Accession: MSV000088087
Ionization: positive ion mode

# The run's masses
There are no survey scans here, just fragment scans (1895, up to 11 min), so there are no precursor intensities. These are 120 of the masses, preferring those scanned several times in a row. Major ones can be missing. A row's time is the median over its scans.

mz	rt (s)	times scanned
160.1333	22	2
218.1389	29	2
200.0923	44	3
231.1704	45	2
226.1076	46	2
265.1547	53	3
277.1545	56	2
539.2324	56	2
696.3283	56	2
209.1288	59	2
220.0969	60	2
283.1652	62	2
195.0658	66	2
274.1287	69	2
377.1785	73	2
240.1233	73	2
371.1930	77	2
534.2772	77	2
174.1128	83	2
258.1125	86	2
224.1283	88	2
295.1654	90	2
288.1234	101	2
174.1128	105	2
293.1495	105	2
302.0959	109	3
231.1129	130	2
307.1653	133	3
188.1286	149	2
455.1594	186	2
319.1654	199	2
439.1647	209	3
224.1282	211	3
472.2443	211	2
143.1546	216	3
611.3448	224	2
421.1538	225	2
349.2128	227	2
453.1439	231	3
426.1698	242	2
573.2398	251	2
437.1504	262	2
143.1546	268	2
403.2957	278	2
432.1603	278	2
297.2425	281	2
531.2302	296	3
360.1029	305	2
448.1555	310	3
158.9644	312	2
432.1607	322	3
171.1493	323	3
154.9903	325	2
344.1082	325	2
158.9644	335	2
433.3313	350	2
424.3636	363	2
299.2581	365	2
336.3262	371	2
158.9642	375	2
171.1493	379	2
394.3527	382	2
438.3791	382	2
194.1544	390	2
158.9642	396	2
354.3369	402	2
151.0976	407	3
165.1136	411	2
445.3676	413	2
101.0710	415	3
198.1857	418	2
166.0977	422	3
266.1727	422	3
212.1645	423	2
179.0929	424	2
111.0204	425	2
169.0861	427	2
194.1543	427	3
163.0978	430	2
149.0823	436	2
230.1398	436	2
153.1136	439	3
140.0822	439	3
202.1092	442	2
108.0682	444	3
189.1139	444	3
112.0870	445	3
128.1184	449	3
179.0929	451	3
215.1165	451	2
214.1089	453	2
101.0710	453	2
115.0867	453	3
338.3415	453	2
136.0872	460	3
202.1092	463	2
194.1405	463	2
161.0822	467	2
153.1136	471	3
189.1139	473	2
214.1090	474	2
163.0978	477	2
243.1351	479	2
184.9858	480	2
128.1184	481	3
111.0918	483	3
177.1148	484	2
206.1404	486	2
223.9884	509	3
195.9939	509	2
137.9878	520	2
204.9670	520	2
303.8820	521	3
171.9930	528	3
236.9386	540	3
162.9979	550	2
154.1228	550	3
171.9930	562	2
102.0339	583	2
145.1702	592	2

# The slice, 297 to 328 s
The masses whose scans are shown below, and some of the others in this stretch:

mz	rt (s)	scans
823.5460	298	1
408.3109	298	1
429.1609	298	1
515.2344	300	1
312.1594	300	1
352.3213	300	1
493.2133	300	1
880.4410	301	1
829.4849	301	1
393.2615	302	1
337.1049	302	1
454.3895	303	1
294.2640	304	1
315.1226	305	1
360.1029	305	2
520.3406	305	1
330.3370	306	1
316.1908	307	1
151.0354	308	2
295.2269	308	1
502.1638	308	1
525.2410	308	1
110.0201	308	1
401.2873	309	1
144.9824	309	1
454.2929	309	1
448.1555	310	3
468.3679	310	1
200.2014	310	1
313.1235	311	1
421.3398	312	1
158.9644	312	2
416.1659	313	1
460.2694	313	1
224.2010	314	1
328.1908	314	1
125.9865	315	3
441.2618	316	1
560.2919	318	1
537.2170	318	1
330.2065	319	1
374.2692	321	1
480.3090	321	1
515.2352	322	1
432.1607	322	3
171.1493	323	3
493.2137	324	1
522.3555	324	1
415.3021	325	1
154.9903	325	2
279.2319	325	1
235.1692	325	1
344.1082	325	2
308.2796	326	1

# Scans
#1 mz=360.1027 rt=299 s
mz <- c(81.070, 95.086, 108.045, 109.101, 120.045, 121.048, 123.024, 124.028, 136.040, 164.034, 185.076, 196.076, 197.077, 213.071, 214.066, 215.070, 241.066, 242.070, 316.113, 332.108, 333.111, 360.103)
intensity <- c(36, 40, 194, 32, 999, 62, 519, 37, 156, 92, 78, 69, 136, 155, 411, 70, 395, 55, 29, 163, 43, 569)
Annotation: Neutral losses: CO to 332.108. Small ions: 108.045 C6H6NO+.

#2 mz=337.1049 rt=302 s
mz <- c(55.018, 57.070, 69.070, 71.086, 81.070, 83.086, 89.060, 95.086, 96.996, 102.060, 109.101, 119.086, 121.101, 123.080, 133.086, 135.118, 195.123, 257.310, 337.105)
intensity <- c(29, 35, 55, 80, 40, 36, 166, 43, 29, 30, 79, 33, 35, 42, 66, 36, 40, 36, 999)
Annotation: [M+Na]+ of C18H18O5, probably Diethylene glycol dibenzoate, O=C(OCCOCCOC(=O)c1ccccc1)c1ccccc1. This ion alone may not settle the call.
Peak assignments: 55.018 = C3H3O+ | 57.070 = C4H9+ | 69.070 = C5H9+ | 71.086 = C5H11+ | 81.070 = C6H9+ | 83.086 = C6H11+ | 95.086 = C7H11+ | 109.101 = C8H13+ | 119.086 = C9H11+ | 121.101 = C9H13+ | 123.080 = C8H11O+ | 135.118 = C10H15+ | 337.105 = C18H18NaO5+ precursor

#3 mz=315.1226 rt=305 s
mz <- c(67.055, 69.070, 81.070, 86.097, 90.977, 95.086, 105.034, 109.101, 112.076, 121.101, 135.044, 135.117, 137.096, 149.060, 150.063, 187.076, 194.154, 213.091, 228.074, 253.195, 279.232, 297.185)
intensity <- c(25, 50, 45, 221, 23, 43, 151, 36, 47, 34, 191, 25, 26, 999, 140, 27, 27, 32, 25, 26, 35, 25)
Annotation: Appears at about the same time as scan 2, and together they fit one molecule, C18H18O5, as [M+Na]+ there and [M+H]+ here. From this scan alone: Small ions: 86.097 C5H12N+, 69.070 C5H9+. Often a marker: 86.097 (leucine or isoleucine immonium); isomers are possible.

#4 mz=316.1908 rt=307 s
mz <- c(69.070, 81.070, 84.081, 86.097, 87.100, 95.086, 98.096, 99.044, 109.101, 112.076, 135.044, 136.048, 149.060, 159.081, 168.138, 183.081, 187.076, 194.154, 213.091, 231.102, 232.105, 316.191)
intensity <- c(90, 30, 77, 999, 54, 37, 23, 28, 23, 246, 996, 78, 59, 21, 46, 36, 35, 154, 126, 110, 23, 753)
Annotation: Tentative: piperettine (C19H25NO3, [M+H]+), O=C(CCCCC=Cc1ccc2c(c1)OCO2)N1CCCCC1, or a close isomer.
Peak assignments: 81.070 = C6H9+ | 84.081 = C5H10N+ | 86.097 = C5H12N+ | 98.096 = C6H12N+ | 112.076 = C6H10NO+ | 135.044 = C8H7O2+ | 187.076 = C12H11O2+ | 194.154 = C12H20NO+ | 213.091 = C14H13O2+ | 231.102 = C14H15O3+ | 316.191 = C19H26NO3+ precursor

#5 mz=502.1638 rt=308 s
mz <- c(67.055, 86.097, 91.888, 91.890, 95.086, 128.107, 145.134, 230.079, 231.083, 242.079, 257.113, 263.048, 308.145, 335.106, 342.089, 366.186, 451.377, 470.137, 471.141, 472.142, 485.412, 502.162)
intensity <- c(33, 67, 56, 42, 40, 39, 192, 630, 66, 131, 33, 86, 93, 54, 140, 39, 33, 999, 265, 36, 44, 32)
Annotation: Neutral losses: CH4O to 470.137. Small ions: 145.134 C7H17N2O+, 86.097 C5H12N+.

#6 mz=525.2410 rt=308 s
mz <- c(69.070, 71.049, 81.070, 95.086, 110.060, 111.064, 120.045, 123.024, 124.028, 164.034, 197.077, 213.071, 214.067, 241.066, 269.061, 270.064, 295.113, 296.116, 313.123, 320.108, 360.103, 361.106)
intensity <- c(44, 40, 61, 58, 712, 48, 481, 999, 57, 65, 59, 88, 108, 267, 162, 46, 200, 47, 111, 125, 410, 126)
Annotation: Small ions: 164.034 C8H6NO3+, 110.060 C6H8NO+, 95.086 C7H11+, 81.070 C6H9+.

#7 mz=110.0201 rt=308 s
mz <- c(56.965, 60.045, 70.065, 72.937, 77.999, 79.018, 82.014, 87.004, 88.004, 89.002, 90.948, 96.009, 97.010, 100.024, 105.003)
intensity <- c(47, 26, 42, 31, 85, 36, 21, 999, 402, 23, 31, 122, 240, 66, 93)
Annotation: Reads as inorganic or metal-containing ion.

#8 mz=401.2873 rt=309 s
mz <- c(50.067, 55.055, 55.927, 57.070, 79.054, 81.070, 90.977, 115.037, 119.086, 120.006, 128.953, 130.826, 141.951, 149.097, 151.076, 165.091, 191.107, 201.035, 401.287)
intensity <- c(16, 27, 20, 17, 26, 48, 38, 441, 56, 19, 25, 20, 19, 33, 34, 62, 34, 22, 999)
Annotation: Ion C20H42NaO6+, likely [M+Na]+ of C20H42O6; structure open. A better scan would help confirm this.
Peak assignments: 55.055 = C4H7+ | 79.054 = C6H7+ | 81.070 = C6H9+ | 115.037 = C3H8NaO3+ | 119.086 = C9H11+ | 149.097 = C10H13O+ | 151.076 = C9H11O2+ | 165.091 = C10H13O2+ | 401.287 = C20H42NaO6+ precursor

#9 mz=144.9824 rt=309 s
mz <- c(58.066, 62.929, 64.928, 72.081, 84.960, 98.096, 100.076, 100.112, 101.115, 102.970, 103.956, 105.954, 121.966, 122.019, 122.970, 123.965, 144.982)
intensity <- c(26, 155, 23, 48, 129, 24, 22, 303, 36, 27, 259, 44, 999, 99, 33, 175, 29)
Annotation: Reads as inorganic or metal-containing ion.

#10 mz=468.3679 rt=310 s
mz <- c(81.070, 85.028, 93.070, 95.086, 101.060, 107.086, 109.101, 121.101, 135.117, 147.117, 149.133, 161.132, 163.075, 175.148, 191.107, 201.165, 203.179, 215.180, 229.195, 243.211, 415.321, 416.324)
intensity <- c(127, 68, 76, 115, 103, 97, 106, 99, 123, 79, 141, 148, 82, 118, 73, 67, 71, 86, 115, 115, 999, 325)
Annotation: Ion C27H50NO5+, likely [M+NH4]+ of C27H46O5; structure open. Class: Steroids and steroid derivatives.
Peak assignments: 81.070 = C6H9+ | 85.028 = C4H5O2+ | 93.070 = C7H9+ | 95.086 = C7H11+ | 101.060 = C5H9O2+ | 107.086 = C8H11+ | 109.101 = C8H13+ | 121.101 = C9H13+ | 135.117 = C10H15+ | 147.117 = C11H15+ | 149.133 = C11H17+ | 161.132 = C12H17+ | 163.075 = C10H11O2+ | 175.148 = C13H19+ | 191.107 = C12H15O2+ | 201.165 = C15H21+ | 203.179 = C15H23+ | 215.180 = C16H23+ | 229.195 = C17H25+ | 243.211 = C18H27+ | 415.321 = C27H43O3+

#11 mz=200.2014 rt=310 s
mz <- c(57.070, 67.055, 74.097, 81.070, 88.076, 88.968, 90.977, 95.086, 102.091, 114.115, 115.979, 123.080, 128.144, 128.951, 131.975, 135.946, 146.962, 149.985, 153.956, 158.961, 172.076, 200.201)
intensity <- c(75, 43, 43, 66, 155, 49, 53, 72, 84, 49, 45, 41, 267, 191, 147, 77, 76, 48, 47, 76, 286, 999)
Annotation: Ion formula probably C12H26NO+.

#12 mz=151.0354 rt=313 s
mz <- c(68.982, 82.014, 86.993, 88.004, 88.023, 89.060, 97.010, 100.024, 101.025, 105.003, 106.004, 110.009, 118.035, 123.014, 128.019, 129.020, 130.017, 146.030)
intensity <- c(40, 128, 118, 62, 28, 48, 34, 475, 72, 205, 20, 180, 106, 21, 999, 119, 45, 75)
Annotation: Reads as magnesium adduct ion (MgC5H7N2O2+).

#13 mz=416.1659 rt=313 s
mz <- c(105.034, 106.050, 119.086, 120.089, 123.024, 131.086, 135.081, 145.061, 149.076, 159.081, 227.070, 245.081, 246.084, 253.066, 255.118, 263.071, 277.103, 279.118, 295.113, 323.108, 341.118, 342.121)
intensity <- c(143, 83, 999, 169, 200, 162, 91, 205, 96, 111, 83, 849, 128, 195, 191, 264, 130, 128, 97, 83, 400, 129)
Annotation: Small ions: 145.061 C5H9N2O3+, 135.081 C9H11O+, 131.086 C10H11+, 119.086 C9H11+, 106.050 C3H8NO3+.

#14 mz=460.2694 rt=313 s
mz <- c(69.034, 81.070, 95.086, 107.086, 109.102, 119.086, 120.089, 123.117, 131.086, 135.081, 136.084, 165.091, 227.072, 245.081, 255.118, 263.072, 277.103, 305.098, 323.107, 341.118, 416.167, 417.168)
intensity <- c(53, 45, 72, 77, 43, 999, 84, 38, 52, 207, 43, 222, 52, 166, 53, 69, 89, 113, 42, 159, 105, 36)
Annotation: Ion formula probably C26H38NO6+. A better scan would help confirm this.
Peak assignments: 69.034 = C4H5O+ | 81.070 = C6H9+ | 95.086 = C7H11+ | 107.086 = C8H11+ | 109.102 = C8H13+ | 119.086 = C9H11+ | 131.086 = C10H11+ | 135.081 = C9H11O+ | 165.091 = C10H13O2+ | 245.081 = C14H13O4+

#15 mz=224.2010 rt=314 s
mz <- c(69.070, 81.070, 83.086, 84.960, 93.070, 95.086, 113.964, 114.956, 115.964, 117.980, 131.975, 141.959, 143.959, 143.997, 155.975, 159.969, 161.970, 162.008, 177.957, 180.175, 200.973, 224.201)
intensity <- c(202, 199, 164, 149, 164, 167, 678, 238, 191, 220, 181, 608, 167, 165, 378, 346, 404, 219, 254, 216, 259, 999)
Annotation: Ion formula probably C14H26NO+. Much of the strong signal is not assigned to this ion.

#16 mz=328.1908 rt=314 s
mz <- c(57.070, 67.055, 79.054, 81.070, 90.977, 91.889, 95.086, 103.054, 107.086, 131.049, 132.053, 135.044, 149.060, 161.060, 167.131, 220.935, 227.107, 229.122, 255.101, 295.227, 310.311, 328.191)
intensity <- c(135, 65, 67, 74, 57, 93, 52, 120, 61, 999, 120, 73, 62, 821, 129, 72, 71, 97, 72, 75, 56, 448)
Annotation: The ion is C20H26NO3+.
Peak assignments: 57.070 = C4H9+ | 67.055 = C5H7+ | 79.054 = C6H7+ | 81.070 = C6H9+ | 95.086 = C7H11+ | 103.054 = C8H7+ | 107.086 = C8H11+ | 131.049 = C9H7O+ | 135.044 = C8H7O2+ | 149.060 = C9H9O2+ | 161.060 = C10H9O2+ | 227.107 = C15H15O2+ | 229.122 = C15H17O2+ | 255.101 = C16H15O3+ | 328.191 = C20H26NO3+ precursor

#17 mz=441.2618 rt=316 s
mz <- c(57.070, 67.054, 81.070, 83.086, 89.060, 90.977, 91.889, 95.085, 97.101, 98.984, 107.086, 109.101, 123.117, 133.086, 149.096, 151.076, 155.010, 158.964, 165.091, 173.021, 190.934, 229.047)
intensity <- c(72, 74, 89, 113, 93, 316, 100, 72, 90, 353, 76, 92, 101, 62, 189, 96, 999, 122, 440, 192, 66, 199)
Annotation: Tentatively the lipid LPG O-14:1 (C20H41O8P, [M+H]+).
Peak assignments: 57.070 = C4H9+ | 67.054 = C5H7+ | 81.070 = C6H9+ | 83.086 = C6H11+ | 89.060 = C4H9O2+ | 95.085 = C7H11+ | 97.101 = C7H13+ | 98.984 = H4O4P+ | 107.086 = C8H11+ | 109.101 = C8H13+ | 123.117 = C9H15+ | 133.086 = C6H13O3+ | 149.096 = C10H13O+ | 151.076 = C9H11O2+ | 155.010 = C3H8O5P+ | 165.091 = C10H13O2+ | 173.021 = C3H10O6P+ | 229.047 = C6H14O7P+

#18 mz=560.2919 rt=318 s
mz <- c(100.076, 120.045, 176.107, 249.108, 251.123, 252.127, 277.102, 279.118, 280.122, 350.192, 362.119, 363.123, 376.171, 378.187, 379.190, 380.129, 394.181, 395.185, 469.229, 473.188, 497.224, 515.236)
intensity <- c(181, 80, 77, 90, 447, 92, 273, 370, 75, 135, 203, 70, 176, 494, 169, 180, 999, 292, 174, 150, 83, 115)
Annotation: Neutral losses: C2H7N to 515.236, C3H9NO2 to 469.229. Small ions: 100.076 C5H10NO+.

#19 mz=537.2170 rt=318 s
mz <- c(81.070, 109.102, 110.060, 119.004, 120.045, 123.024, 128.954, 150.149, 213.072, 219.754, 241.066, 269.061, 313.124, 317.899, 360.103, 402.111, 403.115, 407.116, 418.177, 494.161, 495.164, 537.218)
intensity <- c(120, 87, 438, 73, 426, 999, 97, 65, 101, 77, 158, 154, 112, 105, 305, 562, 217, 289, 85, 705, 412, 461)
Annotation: Ion formula probably C31H31FN2NaO4+. This ion alone may not settle the call.
Peak assignments: 81.070 = C6H9+ | 109.102 = C8H13+ | 110.060 = C6H8NO+ | 120.045 = C7H6NO+ | 123.024 = C7H4FO+ | 213.072 = C14H10FO+ | 269.061 = C16H10FO3+ | 313.124 = C19H18FO3+ | 360.103 = C22H15FNO3+ | 407.116 = C24H17FN2NaO2+ | 418.177 = C27H25NNaO2+ | 494.161 = C28H24FN2NaO4+• | 537.218 = C31H31FN2NaO4+ precursor

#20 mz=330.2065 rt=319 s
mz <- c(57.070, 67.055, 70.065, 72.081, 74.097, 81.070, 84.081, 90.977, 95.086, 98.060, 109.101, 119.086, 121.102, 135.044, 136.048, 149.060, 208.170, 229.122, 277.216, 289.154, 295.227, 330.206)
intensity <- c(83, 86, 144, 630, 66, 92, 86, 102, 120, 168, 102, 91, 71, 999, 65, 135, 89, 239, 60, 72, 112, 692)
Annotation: [M+H]+ of C20H27NO3; best candidate, uncertain: Piperamide-C9:1, O=C(CCCCCCC=Cc1ccc2c(c1)OCO2)N1CCCC1. Class: Benzodioxoles.
Peak assignments: 57.070 = C4H9+ | 67.055 = C5H7+ | 70.065 = C4H8N+ | 72.081 = C4H10N+ | 74.097 = C4H12N+ | 81.070 = C6H9+ | 84.081 = C5H10N+ | 95.086 = C7H11+ | 98.060 = C5H8NO+ | 109.101 = C8H13+ | 119.086 = C9H11+ | 121.102 = C9H13+ | 135.044 = C8H7O2+ | 149.060 = C9H9O2+ | 208.170 = C13H22NO+ | 229.122 = C15H17O2+ | 330.206 = C20H28NO3+ precursor
Possible structures for C20H27NO3 [M+H]+ (probability): Piperamide-C9:1, O=C(CCCCCCC=Cc1ccc2c(c1)OCO2)N1CCCC1 (0.60) | CC(C)CNC(=O)C=CCCCC=CCc1ccc2c(c1)OCO2 (0.04) | other (0.36)

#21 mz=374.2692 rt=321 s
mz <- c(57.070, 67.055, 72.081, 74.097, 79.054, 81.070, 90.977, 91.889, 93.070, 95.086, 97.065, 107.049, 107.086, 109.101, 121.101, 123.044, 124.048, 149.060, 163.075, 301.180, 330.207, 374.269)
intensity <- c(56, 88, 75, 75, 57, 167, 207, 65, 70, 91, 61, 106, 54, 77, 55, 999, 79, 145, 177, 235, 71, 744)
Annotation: The ion is C23H36NO3+. Class: Phenols.
Peak assignments: 57.070 = C4H9+ | 67.055 = C5H7+ | 72.081 = C4H10N+ | 74.097 = C4H12N+ | 79.054 = C6H7+ | 81.070 = C6H9+ | 93.070 = C7H9+ | 95.086 = C7H11+ | 97.065 = C6H9O+ | 107.049 = C7H7O+ | 107.086 = C8H11+ | 109.101 = C8H13+ | 121.101 = C9H13+ | 123.044 = C7H7O2+ | 149.060 = C9H9O2+ | 163.075 = C10H11O2+ | 301.180 = C19H25O3+ | 330.207 = C20H28NO3+ | 374.269 = C23H36NO3+ precursor

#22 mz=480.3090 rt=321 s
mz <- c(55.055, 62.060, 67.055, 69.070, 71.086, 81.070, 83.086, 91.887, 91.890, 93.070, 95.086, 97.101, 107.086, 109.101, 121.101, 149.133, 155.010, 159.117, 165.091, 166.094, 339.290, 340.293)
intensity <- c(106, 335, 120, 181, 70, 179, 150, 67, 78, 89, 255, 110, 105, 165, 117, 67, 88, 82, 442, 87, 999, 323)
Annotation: [M+H]+ of LPE 18:1, C23H46NO7P (rule-based lipid annotation).
Peak assignments: 55.055 = C4H7+ | 62.060 = C2H8NO+ | 67.055 = C5H7+ | 69.070 = C5H9+ | 71.086 = C5H11+ | 81.070 = C6H9+ | 83.086 = C6H11+ | 93.070 = C7H9+ | 95.086 = C7H11+ | 97.101 = C7H13+ | 107.086 = C8H11+ | 109.101 = C8H13+ | 121.101 = C9H13+ | 149.133 = C11H17+ | 155.010 = C3H8O5P+ | 159.117 = C12H15+ | 165.091 = C10H13O2+ | 339.290 = C21H39O3+

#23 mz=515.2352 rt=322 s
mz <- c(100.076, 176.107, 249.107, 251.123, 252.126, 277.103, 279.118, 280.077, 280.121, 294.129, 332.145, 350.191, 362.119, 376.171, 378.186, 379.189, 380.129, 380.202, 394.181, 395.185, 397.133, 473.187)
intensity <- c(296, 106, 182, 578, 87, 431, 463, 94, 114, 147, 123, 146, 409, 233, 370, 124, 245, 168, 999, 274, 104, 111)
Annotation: Ion C31H32FN2O4+, likely [M+H]+ of C31H31FN2O4; structure open. A better scan would help confirm this.
Peak assignments: 100.076 = C5H10NO+ | 176.107 = C11H14NO+ | 249.107 = C18H14F+ | 251.123 = C18H16F+ | 277.103 = C19H14FO+ | 332.145 = C22H19FNO+ | 362.119 = C22H17FNO3+ | 397.133 = C25H19NO4+• | 473.187 = C28H26FN2O4+
Possible structures for C31H31FN2O4 [M+H]+ (probability): CC(C)c1c(C(=O)Nc2ccc(O)cc2)c(-c2ccccc2)c(-c2ccc(F)cc2)n1CCCCC(=O)O (in silico) (0.12) | other (0.88)

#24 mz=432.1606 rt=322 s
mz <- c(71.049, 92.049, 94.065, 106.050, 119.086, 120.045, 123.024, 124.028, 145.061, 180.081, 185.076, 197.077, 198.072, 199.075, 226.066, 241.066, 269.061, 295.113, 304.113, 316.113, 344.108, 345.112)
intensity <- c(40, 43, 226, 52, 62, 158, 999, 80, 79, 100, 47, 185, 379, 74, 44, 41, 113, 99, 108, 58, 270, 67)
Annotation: Ion formula probably C26H23FNO4+.
Peak assignments: 92.049 = C6H6N+ | 94.065 = C6H8N+ | 106.050 = C3H8NO3+ | 119.086 = C9H11+ | 120.045 = C7H6NO+ | 123.024 = C7H4FO+ | 180.081 = C13H10N+ | 185.076 = C13H10F+ | 197.077 = C14H10F+ | 198.072 = C13H9FN+
Possible structures (probability): CC(C)C(=O)C1(C(=O)Nc2ccccc2)OC1(C(=O)c1ccc(F)cc1)c1ccccc1 as [M+H]+ (0.27) | CC(C)C1(O)OC(O)(c2ccc(F)cc2)C2(c3ccccc3)OC12C(=O)Nc1ccccc1 as [M+H-H2O]+ (0.04) | other (0.69)

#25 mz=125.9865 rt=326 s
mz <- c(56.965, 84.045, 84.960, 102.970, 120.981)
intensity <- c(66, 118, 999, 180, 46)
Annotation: Reads as calcium adduct ion (CaC3H4NO2+).

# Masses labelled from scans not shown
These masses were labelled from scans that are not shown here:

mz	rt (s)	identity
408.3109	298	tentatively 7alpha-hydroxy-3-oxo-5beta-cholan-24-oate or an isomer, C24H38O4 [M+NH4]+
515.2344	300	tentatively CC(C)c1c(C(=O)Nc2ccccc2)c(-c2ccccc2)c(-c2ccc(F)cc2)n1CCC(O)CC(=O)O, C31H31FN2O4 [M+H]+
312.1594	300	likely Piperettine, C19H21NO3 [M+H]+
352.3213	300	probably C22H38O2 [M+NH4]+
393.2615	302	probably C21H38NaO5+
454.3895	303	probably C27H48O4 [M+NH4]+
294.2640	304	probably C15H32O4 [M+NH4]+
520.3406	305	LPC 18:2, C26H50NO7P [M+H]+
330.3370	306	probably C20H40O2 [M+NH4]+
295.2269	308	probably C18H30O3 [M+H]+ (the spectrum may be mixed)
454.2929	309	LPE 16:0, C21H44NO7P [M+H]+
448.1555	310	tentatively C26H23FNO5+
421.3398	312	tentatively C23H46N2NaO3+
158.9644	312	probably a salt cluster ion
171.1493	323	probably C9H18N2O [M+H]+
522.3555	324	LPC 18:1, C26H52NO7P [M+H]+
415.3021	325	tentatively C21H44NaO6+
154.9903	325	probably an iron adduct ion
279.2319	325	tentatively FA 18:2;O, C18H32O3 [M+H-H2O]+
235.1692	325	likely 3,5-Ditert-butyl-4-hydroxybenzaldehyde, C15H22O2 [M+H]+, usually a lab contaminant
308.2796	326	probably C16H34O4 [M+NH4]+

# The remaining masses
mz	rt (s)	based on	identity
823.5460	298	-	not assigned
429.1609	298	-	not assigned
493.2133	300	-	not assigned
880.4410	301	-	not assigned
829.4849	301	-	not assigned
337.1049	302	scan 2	likely Diethylene glycol dibenzoate, C18H18O5 [M+Na]+, usually a lab contaminant
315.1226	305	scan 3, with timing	probably [M+H]+ of the molecule that gives 337.1049 (likely Diethylene glycol dibenzoate), usually a lab contaminant
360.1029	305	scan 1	not assigned
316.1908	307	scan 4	tentatively piperettine or an isomer, C19H25NO3 [M+H]+
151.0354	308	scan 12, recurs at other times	probably a magnesium adduct ion (perhaps background, or a peak's tail)
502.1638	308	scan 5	not assigned
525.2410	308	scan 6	not assigned
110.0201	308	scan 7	probably an inorganic or metal-containing ion
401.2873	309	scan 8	probably C20H42O6 [M+Na]+
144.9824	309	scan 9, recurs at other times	probably an inorganic or metal-containing ion (perhaps background, or a peak's tail)
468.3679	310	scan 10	probably C27H46O5 [M+NH4]+
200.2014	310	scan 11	tentatively C12H26NO+
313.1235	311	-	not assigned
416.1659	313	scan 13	not assigned
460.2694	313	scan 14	tentatively C26H38NO6+
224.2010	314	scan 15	tentatively C14H26NO+ (the spectrum may be mixed)
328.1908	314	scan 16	C20H26NO3+
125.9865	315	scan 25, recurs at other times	probably a calcium adduct ion (perhaps background, or a peak's tail)
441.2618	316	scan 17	tentatively LPG O-14:1, C20H41O8P [M+H]+
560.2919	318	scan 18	not assigned
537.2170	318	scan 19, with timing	probably [M+Na]+ of the molecule that gives 515.2352 (C31H31FN2O4)
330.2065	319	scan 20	tentatively Piperamide-C9:1, C20H27NO3 [M+H]+
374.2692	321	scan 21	C23H36NO3+
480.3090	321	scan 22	LPE 18:1, C23H46NO7P [M+H]+
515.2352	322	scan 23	probably C31H31FN2O4 [M+H]+
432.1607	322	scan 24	tentatively C26H23FNO4+
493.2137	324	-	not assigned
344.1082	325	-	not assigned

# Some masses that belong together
- At 302 s, 2 masses probably come from one molecule, likely Diethylene glycol dibenzoate (C18H18O5), usually a lab contaminant: 337.1049 [M+Na]+ and 315.1226 [M+H]+.
- At 322 s, 2 masses probably come from one molecule, C31H31FN2O4: 515.2352 [M+H]+ and 537.2170 [M+Na]+.